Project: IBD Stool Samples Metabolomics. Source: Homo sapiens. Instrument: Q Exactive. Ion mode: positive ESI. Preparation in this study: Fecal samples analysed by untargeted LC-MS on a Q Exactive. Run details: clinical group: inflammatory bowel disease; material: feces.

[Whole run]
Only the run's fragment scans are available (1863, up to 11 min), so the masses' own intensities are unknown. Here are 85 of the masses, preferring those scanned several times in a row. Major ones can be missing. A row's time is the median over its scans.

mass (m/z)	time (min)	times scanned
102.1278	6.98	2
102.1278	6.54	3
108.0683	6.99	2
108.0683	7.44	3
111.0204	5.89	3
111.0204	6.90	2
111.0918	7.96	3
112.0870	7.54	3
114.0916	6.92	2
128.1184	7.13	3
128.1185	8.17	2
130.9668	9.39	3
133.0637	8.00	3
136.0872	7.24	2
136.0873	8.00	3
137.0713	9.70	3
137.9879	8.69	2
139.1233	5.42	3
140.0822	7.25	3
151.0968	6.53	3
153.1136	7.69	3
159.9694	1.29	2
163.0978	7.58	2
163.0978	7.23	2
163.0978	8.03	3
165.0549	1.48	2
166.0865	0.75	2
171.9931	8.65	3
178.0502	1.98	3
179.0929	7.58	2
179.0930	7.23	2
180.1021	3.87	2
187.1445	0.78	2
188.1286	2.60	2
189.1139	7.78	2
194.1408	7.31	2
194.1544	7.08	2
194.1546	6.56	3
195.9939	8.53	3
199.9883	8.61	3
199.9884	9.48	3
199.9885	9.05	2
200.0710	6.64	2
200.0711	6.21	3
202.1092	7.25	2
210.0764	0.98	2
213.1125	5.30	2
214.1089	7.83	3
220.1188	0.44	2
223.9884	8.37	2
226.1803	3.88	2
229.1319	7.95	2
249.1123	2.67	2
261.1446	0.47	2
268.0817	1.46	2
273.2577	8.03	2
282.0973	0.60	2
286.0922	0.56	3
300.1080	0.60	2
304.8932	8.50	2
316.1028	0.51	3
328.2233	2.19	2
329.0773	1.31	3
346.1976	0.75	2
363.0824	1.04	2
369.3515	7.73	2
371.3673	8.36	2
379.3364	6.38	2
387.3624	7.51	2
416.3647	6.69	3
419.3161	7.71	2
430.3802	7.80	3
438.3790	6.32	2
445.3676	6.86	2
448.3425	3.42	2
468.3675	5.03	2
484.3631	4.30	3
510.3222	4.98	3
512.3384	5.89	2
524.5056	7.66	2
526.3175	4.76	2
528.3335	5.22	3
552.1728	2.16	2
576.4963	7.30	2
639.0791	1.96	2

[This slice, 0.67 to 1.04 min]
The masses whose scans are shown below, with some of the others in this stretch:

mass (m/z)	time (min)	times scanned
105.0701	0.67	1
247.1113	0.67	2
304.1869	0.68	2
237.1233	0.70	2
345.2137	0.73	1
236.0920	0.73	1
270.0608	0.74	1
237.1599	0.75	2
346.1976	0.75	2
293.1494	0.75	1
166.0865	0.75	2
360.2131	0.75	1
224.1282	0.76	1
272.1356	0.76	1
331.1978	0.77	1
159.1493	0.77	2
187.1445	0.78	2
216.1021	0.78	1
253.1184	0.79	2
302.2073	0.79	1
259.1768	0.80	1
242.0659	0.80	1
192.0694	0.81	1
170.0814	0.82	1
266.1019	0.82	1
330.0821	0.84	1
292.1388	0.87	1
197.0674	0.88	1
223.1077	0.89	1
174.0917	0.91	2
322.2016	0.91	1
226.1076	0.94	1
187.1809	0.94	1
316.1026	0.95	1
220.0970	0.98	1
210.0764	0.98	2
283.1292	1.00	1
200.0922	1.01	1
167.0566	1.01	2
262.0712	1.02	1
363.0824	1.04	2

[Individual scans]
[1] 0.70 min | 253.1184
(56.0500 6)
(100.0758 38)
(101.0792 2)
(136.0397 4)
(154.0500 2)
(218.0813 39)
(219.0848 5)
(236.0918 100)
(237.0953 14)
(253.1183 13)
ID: Likely 5-(5-aminopentanoylamino)-2-hydroxybenzoic acid, NCCCCC(=O)Nc1ccc(O)c(C(=O)O)c1 (C12H16N2O4, [M+H]+). Estimated probability 0.74. Likely class: Benzene and substituted derivatives.
Ranked candidates for C12H16N2O4 [M+H]+: 5-(5-aminopentanoylamino)-2-hydroxybenzoic acid, NCCCCC(=O)Nc1ccc(O)c(C(=O)O)c1 74%; not listed 26%
Fragment ions: 253.1183 = C12H17N2O4+ precursor; 236.0918 = C12H14NO4+ (loss of NH3); 218.0813 = C12H12NO3+ (loss of H2O + NH3); 136.0397 = C7H6NO2+ (loss of C5H11NO2); 100.0758 = C5H10NO+ (*C(=O)CCCCN); 56.0500 = C3H6N+ (loss of C9H11NO4)

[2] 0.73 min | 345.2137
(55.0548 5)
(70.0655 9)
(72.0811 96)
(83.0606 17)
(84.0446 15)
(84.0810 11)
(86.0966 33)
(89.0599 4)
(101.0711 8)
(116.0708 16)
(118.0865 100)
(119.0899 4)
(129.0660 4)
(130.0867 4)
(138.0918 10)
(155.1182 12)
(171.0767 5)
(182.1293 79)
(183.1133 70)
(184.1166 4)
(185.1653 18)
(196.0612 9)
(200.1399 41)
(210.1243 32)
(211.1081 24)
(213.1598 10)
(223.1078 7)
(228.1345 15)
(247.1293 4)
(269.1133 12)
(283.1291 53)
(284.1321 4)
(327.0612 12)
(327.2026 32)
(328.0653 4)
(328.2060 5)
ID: C15H29N4O5+; most likely C15H28N4O5 as [M+H]+. No structure assigned. Estimated probability 0.99.
Ranked candidates for C15H28N4O5 [M+H]+: Gln-Val-Val, CC(C)C(NC(=O)C(NC(=O)C(N)CCC(N)=O)C(C)C)C(=O)O 24%; not listed 76%
Fragment ions: 327.2026 = C15H27N4O4+ (loss of H2O); 228.1345 = C10H18N3O3+ (loss of C5H11NO2); 213.1598 = C11H21N2O2+ (loss of C4H8N2O3); 211.1081 = C10H15N2O3+ (loss of C5H14N2O2); 210.1243 = C10H16N3O2+ (loss of C5H13NO3); 200.1399 = C9H18N3O2+ (loss of C6H11NO3); 185.1653 = C10H21N2O+ (loss of C5H8N2O4); 183.1133 = C9H15N2O2+ (loss of C6H14N2O3); 182.1293 = C9H16N3O+ (loss of C6H13NO4); 171.0767 = C7H11N2O3+ (loss of C8H18N2O2); 155.1182 = C8H15N2O+ (loss of C7H14N2O4); 138.0918 = C8H12NO+; 118.0865 = C5H12NO2+; 116.0708 = C5H10NO2+; 101.0711 = C4H9N2O+; 89.0599 = C4H9O2+; 86.0966 = C5H12N+; 84.0810 = C5H10N+; 84.0446 = C4H6NO+; 83.0606 = C4H7N2+; 72.0811 = C4H10N+; 70.0655 = C4H8N+; 55.0548 = C4H7+

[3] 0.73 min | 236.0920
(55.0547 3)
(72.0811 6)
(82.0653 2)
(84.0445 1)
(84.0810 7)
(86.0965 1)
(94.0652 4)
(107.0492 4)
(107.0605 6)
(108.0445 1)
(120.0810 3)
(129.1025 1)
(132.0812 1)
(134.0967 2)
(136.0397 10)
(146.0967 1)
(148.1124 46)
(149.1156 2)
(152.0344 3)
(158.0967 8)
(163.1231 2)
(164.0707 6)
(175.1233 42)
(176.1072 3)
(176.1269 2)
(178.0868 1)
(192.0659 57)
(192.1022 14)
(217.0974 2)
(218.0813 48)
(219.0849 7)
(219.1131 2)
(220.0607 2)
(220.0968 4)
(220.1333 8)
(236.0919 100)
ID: Comes out with scan 1, and the two masses fit one molecule, C12H16N2O4, as [M+H]+ there and [M+H-NH3]+ here. The ion is then C12H14NO4+.
Fragment ions: 236.0919 = C12H14NO4+ precursor; 218.0813 = C12H12NO3+ (loss of H2O); 192.1022 = C11H14NO2+ (loss of CO2); 192.0659 = C10H10NO3+ (loss of C2H4O); 164.0707 = C9H10NO2+ (loss of C3H4O2); 158.0967 = C11H12N+ (loss of CH2O4); 152.0344 = C7H6NO3+ (loss of C5H8O); 148.1124 = C10H14N+ (loss of C2O4); 136.0397 = C7H6NO2+ (loss of C5H8O2); 120.0810 = C8H10N+ (loss of C4H4O4); 107.0492 = C7H7O+ (loss of C5H7NO3); 94.0652 = C6H8N+ (loss of C6H6O4); 84.0810 = C5H10N+ (loss of C7H4O4); 82.0653 = C5H8N+ (loss of C7H6O4); 72.0811 = C4H10N+ (loss of C8H4O4); 55.0547 = C4H7+ (loss of C8H7NO4)

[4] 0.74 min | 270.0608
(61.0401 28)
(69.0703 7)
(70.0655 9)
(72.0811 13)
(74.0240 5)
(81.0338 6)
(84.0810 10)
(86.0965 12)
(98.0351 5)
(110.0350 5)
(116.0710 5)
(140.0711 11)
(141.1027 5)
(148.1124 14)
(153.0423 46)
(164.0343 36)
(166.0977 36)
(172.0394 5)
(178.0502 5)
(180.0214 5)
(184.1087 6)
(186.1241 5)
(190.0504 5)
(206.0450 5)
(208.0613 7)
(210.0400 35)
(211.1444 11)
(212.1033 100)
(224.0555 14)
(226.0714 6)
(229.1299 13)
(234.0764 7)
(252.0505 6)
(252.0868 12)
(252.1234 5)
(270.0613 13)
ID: C11H12NO7+; most likely C11H11NO7 as [M+H]+. No structure assigned.

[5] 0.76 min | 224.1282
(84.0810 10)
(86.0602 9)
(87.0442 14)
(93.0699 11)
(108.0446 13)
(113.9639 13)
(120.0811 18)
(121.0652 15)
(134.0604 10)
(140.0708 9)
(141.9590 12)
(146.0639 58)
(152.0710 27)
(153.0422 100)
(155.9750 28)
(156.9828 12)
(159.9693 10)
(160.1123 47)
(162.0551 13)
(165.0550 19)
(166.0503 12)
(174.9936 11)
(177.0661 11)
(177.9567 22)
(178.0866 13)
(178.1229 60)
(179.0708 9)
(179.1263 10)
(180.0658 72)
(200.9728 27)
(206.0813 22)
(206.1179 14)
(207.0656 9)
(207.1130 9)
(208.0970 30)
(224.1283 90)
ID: Composition C12H18NO3+; not identified further. Estimated probability 1.00.
Fragment ions: 224.1283 = C12H18NO3+ precursor; 208.0970 = C11H14NO3+ (loss of CH4); 206.1179 = C12H16NO2+ (loss of H2O); 180.0658 = C9H10NO3+ (loss of C3H8); 179.0708 = C10H11O3+ (loss of C2H7N); 178.1229 = C11H16NO+ (loss of CH2O2); 178.0866 = C10H12NO2+ (loss of C2H6O); 166.0503 = C8H8NO3+ (loss of C4H10); 165.0550 = C9H9O3+ (loss of C3H9N); 162.0551 = C9H8NO2+; 160.1123 = C11H14N+ (loss of CH2O2 + H2O); 153.0422 = C7H7NO3+•; 152.0710 = C8H10NO2+ (loss of C4H8O); 140.0708 = C7H10NO2+ (loss of C5H8O); 134.0604 = C8H8NO+ (loss of C4H10O2); 121.0652 = C8H9O+ (loss of C4H9NO2); 120.0811 = C8H10N+ (loss of C4H8O3); 108.0446 = C6H6NO+ (loss of C6H12O2); 93.0699 = C7H9+ (loss of C5H9NO3); 87.0442 = C4H7O2+ (loss of C8H11NO); 86.0602 = C4H8NO+ (loss of C8H10O2); 84.0810 = C5H10N+ (loss of C7H8O3)

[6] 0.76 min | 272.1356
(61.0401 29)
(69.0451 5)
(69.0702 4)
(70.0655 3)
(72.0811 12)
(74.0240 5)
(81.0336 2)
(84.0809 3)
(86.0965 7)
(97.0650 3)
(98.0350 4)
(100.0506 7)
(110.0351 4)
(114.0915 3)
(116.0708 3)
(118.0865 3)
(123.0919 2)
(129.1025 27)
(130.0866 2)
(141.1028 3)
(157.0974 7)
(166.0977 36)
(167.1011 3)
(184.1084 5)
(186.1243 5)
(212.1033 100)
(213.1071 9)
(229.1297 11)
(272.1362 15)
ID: C10H18N5O4+; most likely C10H17N5O4 as [M+H]+. No structure assigned. Estimated probability 0.86. Likely class: Carboxylic acids and derivatives.
Fragment ions: 272.1362 = C10H18N5O4+ precursor; 229.1297 = C9H17N4O3+ (loss of HNCO); 212.1033 = C9H14N3O3+ (loss of CH4N2O); 186.1243 = C8H16N3O2+ (loss of C2H2N2O2); 184.1084 = C8H14N3O2+ (loss of C2H4N2O2); 166.0977 = C8H12N3O+ (loss of C2H6N2O3); 157.0974 = C7H13N2O2+ (loss of C3H5N3O2); 129.1025 = C6H13N2O+ (loss of C4H5N3O3); 110.0351 = C4H4N3O+ (loss of C6H14N2O3); 100.0506 = C3H6N3O+ (loss of C7H12N2O3); 86.0965 = C5H12N+ (loss of C5H6N4O4); 74.0240 = C2H4NO2+ (loss of C8H14N4O2); 72.0811 = C4H10N+; 69.0451 = C3H5N2+

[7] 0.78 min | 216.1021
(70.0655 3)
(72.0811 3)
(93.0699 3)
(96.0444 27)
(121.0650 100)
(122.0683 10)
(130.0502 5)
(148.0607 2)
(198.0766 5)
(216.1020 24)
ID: C13H14NO2+; most likely C13H13NO2 as [M+H]+. No structure assigned. Estimated probability 0.79.
Fragment ions: 216.1020 = C13H14NO2+ precursor; 121.0650 = C8H9O+ (loss of C5H5NO); 96.0444 = C5H6NO+ (loss of C8H8O)

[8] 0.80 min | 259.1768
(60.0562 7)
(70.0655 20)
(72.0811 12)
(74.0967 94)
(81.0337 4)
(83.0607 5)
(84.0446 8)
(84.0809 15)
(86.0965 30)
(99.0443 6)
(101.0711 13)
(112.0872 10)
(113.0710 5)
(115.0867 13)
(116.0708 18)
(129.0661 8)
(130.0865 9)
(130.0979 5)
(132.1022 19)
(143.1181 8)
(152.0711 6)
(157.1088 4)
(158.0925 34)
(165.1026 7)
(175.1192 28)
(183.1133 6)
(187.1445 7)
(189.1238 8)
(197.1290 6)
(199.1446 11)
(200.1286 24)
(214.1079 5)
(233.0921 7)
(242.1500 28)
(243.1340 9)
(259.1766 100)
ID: C11H23N4O3+; most likely C11H22N4O3 as [M+H]+. No structure assigned. Estimated probability 0.91. Likely class: Carboxylic acids and derivatives.
Fragment ions: 259.1766 = C11H23N4O3+ precursor; 242.1500 = C11H20N3O3+ (loss of NH3); 200.1286 = C10H18NO3+ (loss of CH5N3); 199.1446 = C10H19N2O2+ (loss of CH4N2O); 197.1290 = C10H17N2O2+ (loss of CH6N2O); 189.1238 = C8H17N2O3+ (loss of C3H6N2); 187.1445 = C9H19N2O2+ (loss of C2H4N2O); 183.1133 = C9H15N2O2+ (loss of C2H8N2O); 175.1192 = C6H15N4O2+ (loss of C5H8O); 165.1026 = C9H13N2O+; 158.0925 = C6H12N3O2+ (loss of C5H11NO); 157.1088 = C6H13N4O+ (loss of C5H10O2); 152.0711 = C8H10NO2+; 143.1181 = C7H15N2O+ (loss of C4H8N2O2); 132.1022 = C6H14NO2+ (loss of C5H9N3O); 130.0979 = C5H12N3O+ (loss of C6H11NO2); 130.0865 = C6H12NO2+ (loss of C5H11N3O); 129.0661 = C5H9N2O2+ (loss of C6H14N2O); 116.0708 = C5H10NO2+ (loss of C6H13N3O); 115.0867 = C5H11N2O+ (loss of C6H12N2O2); 113.0710 = C5H9N2O+ (loss of C6H14N2O2); 112.0872 = C5H10N3+ (loss of C6H13NO3); 101.0711 = C4H9N2O+ (loss of C7H14N2O2); 99.0443 = C5H7O2+ (loss of C6H16N4O); 86.0965 = C5H12N+ (loss of C6H11N3O3); 84.0809 = C5H10N+ (loss of C6H13N3O3); 84.0446 = C4H6NO+ (loss of C7H17N3O2); 83.0607 = C4H7N2+ (loss of C7H16N2O3); 81.0337 = C5H5O+ (loss of C6H18N4O2); 74.0967 = C4H12N+ (loss of C7H11N3O3); 72.0811 = C4H10N+ (loss of C7H13N3O3); 70.0655 = C4H8N+ (loss of C7H15N3O3)

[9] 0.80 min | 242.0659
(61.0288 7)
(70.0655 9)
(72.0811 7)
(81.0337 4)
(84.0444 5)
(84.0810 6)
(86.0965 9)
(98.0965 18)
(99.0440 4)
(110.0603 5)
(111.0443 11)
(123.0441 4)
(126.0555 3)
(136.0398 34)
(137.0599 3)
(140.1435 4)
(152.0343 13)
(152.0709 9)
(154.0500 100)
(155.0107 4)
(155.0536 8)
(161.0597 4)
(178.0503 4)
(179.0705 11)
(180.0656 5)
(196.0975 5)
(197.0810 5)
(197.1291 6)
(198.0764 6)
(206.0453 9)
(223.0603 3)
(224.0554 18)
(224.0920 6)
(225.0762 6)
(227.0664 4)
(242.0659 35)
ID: C10H12NO6+; most likely C10H11NO6 as [M+H]+. No structure assigned. Estimated probability 0.99.
Fragment ions: 242.0659 = C10H12NO6+ precursor; 224.0554 = C10H10NO5+ (loss of H2O); 206.0453 = C10H8NO4+ (loss of 2 H2O); 198.0764 = C9H12NO4+ (loss of CO2); 180.0656 = C9H10NO3+ (loss of CH2O3); 154.0500 = C7H8NO3+ (loss of C3H4O3); 152.0709 = C8H10NO2+ (loss of C2H2O4); 152.0343 = C7H6NO3+ (loss of C3H6O3); 136.0398 = C7H6NO2+ (loss of C3H6O4); 111.0443 = C6H7O2+ (loss of C4H5NO4); 110.0603 = C6H8NO+ (loss of C4H4O5); 99.0440 = C5H7O2+ (loss of C5H5NO4); 84.0444 = C4H6NO+ (loss of C6H6O5); 70.0655 = C4H8N+ (loss of C6H4O6); 61.0288 = C2H5O2+ (loss of C8H7NO4)

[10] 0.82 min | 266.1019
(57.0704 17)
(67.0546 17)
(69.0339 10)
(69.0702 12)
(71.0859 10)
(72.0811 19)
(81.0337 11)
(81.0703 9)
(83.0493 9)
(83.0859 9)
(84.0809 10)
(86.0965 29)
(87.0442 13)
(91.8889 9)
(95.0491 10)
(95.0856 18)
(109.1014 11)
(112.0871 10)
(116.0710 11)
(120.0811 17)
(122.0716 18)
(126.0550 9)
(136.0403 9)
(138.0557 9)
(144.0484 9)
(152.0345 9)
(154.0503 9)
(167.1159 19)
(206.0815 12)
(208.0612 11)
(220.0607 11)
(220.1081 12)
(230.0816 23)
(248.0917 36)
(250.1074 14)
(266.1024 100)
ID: Ion formula probably C13H16NO5+. Estimated probability 0.80.
Fragment ions: 266.1024 = C13H16NO5+ precursor; 248.0917 = C13H14NO4+ (loss of H2O); 230.0816 = C13H12NO3+ (loss of 2 H2O); 220.0607 = C11H10NO4+ (loss of C2H6O); 208.0612 = C10H10NO4+ (loss of C3H6O); 206.0815 = C11H12NO3+ (loss of C2H4O2); 154.0503 = C7H8NO3+ (loss of C6H8O2); 152.0345 = C7H6NO3+ (loss of C6H10O2); 138.0557 = C7H8NO2+ (loss of C6H8O3); 136.0403 = C7H6NO2+ (loss of C6H10O3); 126.0550 = C6H8NO2+ (loss of C7H8O3); 120.0811 = C8H10N+ (loss of C5H6O5); 116.0710 = C5H10NO2+ (loss of C8H6O3); 109.1014 = C8H13+ (loss of C5H3NO5); 95.0856 = C7H11+ (loss of C6H5NO5); 95.0491 = C6H7O+ (loss of C7H9NO4); 87.0442 = C4H7O2+ (loss of C9H9NO3); 86.0965 = C5H12N+ (loss of C8H4O5); 84.0809 = C5H10N+ (loss of C8H6O5); 83.0859 = C6H11+ (loss of C7H5NO5); 83.0493 = C5H7O+ (loss of C8H9NO4); 81.0703 = C6H9+ (loss of C7H7NO5); 81.0337 = C5H5O+ (loss of C8H11NO4); 72.0811 = C4H10N+ (loss of C9H6O5); 71.0859 = C5H11+ (loss of C8H5NO5); 69.0702 = C5H9+ (loss of C8H7NO5); 69.0339 = C4H5O+ (loss of C9H11NO4); 67.0546 = C5H7+ (loss of C8H9NO5); 57.0704 = C4H9+

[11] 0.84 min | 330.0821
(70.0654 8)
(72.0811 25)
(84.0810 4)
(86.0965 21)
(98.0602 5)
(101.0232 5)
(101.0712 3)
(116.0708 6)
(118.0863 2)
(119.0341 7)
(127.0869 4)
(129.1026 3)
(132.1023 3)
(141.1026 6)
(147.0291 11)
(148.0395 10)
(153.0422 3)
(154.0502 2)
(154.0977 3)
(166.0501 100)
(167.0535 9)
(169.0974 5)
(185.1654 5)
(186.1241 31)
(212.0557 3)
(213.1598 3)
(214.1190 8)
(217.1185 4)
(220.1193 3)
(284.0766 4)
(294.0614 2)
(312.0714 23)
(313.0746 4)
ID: C13H16NO9+; most likely C13H15NO9 as [M+H]+. No structure assigned. Estimated probability 0.96.
Fragment ions: 312.0714 = C13H14NO8+ (loss of H2O); 284.0766 = C12H14NO7+ (loss of CH2O2); 166.0501 = C8H8NO3+ (loss of C5H8O6); 148.0395 = C8H6NO2+ (loss of C5H10O7); 147.0291 = C5H7O5+ (loss of C8H9NO4); 119.0341 = C4H7O4+; 116.0708 = C5H10NO2+; 101.0232 = C4H5O3+; 98.0602 = C5H8NO+; 86.0965 = C5H12N+; 72.0811 = C4H10N+; 70.0654 = C4H8N+

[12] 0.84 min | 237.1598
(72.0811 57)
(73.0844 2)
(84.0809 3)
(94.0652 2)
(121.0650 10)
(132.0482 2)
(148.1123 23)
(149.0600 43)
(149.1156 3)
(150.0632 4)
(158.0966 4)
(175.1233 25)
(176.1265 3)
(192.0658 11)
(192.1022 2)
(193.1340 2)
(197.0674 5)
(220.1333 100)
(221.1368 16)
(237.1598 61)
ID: C13H21N2O2+; most likely C13H20N2O2 as [M+H]+. No structure assigned. Estimated probability 0.95.
Ranked candidates for C13H20N2O2 [M+H]+: N-(4-aminobutyl)-3-(4-hydroxyphenyl)propanimidic acid, NCCCCNC(=O)CCc1ccc(O)cc1 7%; N-(4-aminobutyl)-3-(2-hydroxyphenyl)propanamide, NCCCCNC(=O)CCc1ccccc1O 6%; NCCCCNC(=O)CCc1cccc(O)c1 (in silico) 3%; not listed 84%
Fragment ions: 237.1598 = C13H21N2O2+ precursor; 220.1333 = C13H18NO2+ (loss of NH3); 175.1233 = C11H15N2+ (loss of C2H6O2); 149.0600 = C9H9O2+ (loss of C4H12N2); 148.1123 = C10H14N+ (loss of C3H7NO2); 121.0650 = C8H9O+ (loss of C5H12N2O); 72.0811 = C4H10N+ (loss of C9H11NO2)

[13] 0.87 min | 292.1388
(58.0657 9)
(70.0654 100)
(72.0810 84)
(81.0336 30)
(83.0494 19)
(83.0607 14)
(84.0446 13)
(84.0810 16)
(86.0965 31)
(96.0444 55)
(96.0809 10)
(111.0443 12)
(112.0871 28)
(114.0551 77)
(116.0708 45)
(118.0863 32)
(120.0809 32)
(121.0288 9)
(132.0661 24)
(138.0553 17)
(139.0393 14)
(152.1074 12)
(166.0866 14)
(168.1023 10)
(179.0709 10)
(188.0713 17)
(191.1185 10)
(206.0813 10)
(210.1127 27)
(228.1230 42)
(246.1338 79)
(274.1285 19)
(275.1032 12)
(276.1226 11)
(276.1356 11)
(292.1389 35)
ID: C12H22NO7+; most likely C12H21NO7 as [M+H]+. No structure assigned. Estimated probability 0.98.
Ranked candidates for C12H21NO7 [M+H]+: CC(C)C(NC(=O)C1(O)CC(O)C(O)C(O)C1)C(=O)O (in silico) 18%; not listed 82%
Fragment ions: 292.1389 = C12H22NO7+ precursor; 274.1285 = C12H20NO6+ (loss of H2O); 246.1338 = C11H20NO5+ (loss of CH2O2); 228.1230 = C11H18NO4+ (loss of CH2O2 + H2O); 210.1127 = C11H16NO3+; 206.0813 = C11H12NO3+; 188.0713 = C11H10NO2+; 179.0709 = C10H11O3+; 168.1023 = C9H14NO2+ (loss of C3H8O5); 166.0866 = C9H12NO2+; 152.1074 = C9H14NO+ (loss of C3H8O6); 139.0393 = C7H7O3+; 138.0553 = C7H8NO2+; 132.0661 = C5H10NO3+ (loss of C7H12O4); 121.0288 = C7H5O2+; 120.0809 = C8H10N+; 118.0863 = C5H12NO2+ (loss of C7H10O5); 116.0708 = C5H10NO2+ (loss of C7H12O5); 114.0551 = C5H8NO2+ (loss of C7H14O5); 111.0443 = C6H7O2+ (loss of C6H15NO5); 96.0809 = C6H10N+ (loss of C6H12O7); 96.0444 = C5H6NO+ (loss of C7H16O6); 86.0965 = C5H12N+; 84.0810 = C5H10N+; 84.0446 = C4H6NO+; 83.0494 = C5H7O+; 81.0336 = C5H5O+; 72.0810 = C4H10N+; 70.0654 = C4H8N+; 58.0657 = C3H8N+

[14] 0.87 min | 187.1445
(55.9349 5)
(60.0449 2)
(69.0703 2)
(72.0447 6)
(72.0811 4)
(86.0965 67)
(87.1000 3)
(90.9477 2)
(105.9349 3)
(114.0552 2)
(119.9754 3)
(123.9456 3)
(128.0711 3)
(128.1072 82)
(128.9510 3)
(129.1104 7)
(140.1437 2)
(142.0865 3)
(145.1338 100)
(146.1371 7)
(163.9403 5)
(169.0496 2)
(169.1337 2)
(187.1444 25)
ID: C9H18N2O2, seen as [M+H]+. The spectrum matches N-(5-acetamidopentyl)acetamide, O=C(C)NCCCCCNC(C)=O (MSI level 2). Belongs to Carboxylic acids and derivatives.
Fragment ions: 187.1444 = C9H19N2O2+ precursor; 169.1337 = C9H17N2O+ (loss of H2O); 145.1338 = C7H17N2O+ (loss of C2H2O); 128.1072 = C7H14NO+ (*CCCCCNC(C)=O); 86.0965 = C5H12N+ (loss of C4H7NO2); 72.0447 = C3H6NO+ (loss of C6H13NO); 69.0703 = C5H9+ (loss of C4H10N2O2); 60.0449 = C2H6NO+ (loss of C7H13NO)

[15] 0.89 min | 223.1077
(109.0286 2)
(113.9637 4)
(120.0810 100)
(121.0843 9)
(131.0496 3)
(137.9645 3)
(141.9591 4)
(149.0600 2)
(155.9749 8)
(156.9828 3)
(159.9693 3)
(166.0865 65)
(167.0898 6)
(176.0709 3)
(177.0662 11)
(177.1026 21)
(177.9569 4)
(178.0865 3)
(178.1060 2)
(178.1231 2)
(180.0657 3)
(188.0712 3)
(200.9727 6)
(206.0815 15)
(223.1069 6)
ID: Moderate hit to Glycyl-L-phenylalanine, NCC(=O)NC(Cc1ccccc1)C(=O)O; C11H14N2O3 as [M+H]+. The formula is firmer than the structure.
Fragment ions: 223.1069 = C11H15N2O3+ precursor; 177.1026 = C10H13N2O+ (loss of CH2O2); 166.0865 = C9H12NO2+ (loss of C2H3NO); 149.0600 = C9H9O2+ (loss of C2H6N2O); 131.0496 = C9H7O+ (loss of C2H8N2O2); 120.0810 = C8H10N+ (loss of C3H5NO3)

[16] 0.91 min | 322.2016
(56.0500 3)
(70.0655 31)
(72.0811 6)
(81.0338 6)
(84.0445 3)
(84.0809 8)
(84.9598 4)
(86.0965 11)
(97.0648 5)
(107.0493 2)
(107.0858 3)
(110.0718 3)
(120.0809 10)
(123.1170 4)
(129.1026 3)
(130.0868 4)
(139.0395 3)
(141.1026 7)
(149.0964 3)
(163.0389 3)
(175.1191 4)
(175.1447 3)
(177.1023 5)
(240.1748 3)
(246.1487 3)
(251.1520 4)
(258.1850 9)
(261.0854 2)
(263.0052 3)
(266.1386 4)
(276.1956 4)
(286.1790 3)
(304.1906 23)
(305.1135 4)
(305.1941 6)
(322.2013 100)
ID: Composition C18H28NO4+; not identified further. Estimated probability 0.97.
Ranked candidates for C18H27NO4 [M+H]+: CC(C)=CCCC(C)CNC(Cc1ccc(O)c(O)c1)C(=O)O 18%; Tyr-C9:0, CCCCCCCCC(=O)NC(Cc1ccc(O)cc1)C(=O)O 4%; not listed 78%
Fragment ions: 322.2013 = C18H28NO4+ precursor; 304.1906 = C18H26NO3+ (loss of H2O); 276.1956 = C17H26NO2+ (loss of CH2O2); 266.1386 = C14H20NO4+ (loss of C4H8); 258.1850 = C17H24NO+ (loss of CH2O2 + H2O); 251.1520 = C14H21NO3+•; 246.1487 = C15H20NO2+ (loss of C3H8O2); 240.1748 = C17H22N+; 163.0389 = C9H7O3+ (loss of C9H21NO); 149.0964 = C10H13O+ (loss of C8H15NO3); 139.0395 = C7H7O3+ (loss of C11H21NO); 130.0868 = C6H12NO2+ (loss of C12H16O2); 123.1170 = C9H15+ (loss of C9H13NO4); 120.0809 = C8H10N+; 107.0858 = C8H11+; 107.0493 = C7H7O+; 97.0648 = C6H9O+; 86.0965 = C5H12N+; 84.0809 = C5H10N+; 84.0445 = C4H6NO+; 81.0338 = C5H5O+; 72.0811 = C4H10N+; 70.0655 = C4H8N+; 56.0500 = C3H6N+

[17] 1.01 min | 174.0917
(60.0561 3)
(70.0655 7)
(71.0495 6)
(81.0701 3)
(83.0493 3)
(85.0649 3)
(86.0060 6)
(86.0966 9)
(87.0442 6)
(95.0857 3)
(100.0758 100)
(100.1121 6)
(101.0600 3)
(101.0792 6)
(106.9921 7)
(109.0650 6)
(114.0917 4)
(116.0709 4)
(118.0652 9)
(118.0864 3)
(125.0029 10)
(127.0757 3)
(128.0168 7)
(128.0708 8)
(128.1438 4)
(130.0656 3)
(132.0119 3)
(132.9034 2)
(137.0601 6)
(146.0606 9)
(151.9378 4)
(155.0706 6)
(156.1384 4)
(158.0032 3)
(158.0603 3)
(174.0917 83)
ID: Formula candidates: C11H12NO+, score 0.71. Assuming C11H12NO+: fragment formulas: 146.0606 C9H8NO+, 118.0652 C8H8N+, 109.0650 C7H9O+, 71.0495 C4H7O+, 70.0655 C4H8N+. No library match.

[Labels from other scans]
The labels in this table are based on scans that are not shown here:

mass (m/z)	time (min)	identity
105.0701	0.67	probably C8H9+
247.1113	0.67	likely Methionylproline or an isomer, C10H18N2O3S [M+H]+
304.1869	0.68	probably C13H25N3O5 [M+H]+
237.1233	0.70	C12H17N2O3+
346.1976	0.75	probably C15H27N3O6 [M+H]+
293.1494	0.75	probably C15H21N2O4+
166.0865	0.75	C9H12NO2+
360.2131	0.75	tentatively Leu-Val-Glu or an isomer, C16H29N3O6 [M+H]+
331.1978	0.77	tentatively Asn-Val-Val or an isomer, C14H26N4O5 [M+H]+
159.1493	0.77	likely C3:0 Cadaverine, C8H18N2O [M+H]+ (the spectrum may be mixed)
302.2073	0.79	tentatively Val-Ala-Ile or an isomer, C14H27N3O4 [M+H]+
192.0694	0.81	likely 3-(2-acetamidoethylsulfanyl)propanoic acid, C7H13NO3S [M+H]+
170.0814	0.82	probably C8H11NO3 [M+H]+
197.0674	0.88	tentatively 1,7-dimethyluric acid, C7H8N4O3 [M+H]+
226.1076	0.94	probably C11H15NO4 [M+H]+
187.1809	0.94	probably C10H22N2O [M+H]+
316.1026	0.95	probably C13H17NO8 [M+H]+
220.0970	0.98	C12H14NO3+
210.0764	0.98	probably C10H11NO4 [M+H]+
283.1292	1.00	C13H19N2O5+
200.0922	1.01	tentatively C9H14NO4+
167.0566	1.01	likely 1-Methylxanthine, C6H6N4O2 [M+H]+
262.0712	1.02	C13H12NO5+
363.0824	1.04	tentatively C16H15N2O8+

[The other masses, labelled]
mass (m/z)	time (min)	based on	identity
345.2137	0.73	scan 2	probably C15H28N4O5 [M+H]+
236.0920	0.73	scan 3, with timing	probably [M+H-NH3]+ of the molecule that gives 253.1184 (C12H16N2O4)
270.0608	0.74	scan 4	probably C11H11NO7 [M+H]+
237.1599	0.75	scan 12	probably C13H20N2O2 [M+H]+
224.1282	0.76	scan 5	C12H18NO3+
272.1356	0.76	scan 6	probably C10H17N5O4 [M+H]+
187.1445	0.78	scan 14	putatively N-(5-acetamidopentyl)acetamide, C9H18N2O2 [M+H]+
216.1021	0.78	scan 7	probably C13H13NO2 [M+H]+
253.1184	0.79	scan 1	likely 5-(5-aminopentanoylamino)-2-hydroxybenzoic acid, C12H16N2O4 [M+H]+
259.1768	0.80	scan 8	probably C11H22N4O3 [M+H]+
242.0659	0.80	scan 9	probably C10H11NO6 [M+H]+
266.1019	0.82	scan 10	tentatively C13H16NO5+
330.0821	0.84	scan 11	probably C13H15NO9 [M+H]+
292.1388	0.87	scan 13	probably C12H21NO7 [M+H]+
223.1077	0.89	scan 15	tentatively Glycyl-L-phenylalanine or an isomer, C11H14N2O3 [M+H]+
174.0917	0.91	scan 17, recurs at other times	unknown (perhaps background, or a peak's tail)
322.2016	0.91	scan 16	C18H28NO4+

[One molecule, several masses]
- At 0.79 min, 2 masses probably come from one molecule, likely 5-(5-aminopentanoylamino)-2-hydroxybenzoic acid (C12H16N2O4): 253.1184 [M+H]+ and 236.0920 [M+H-NH3]+.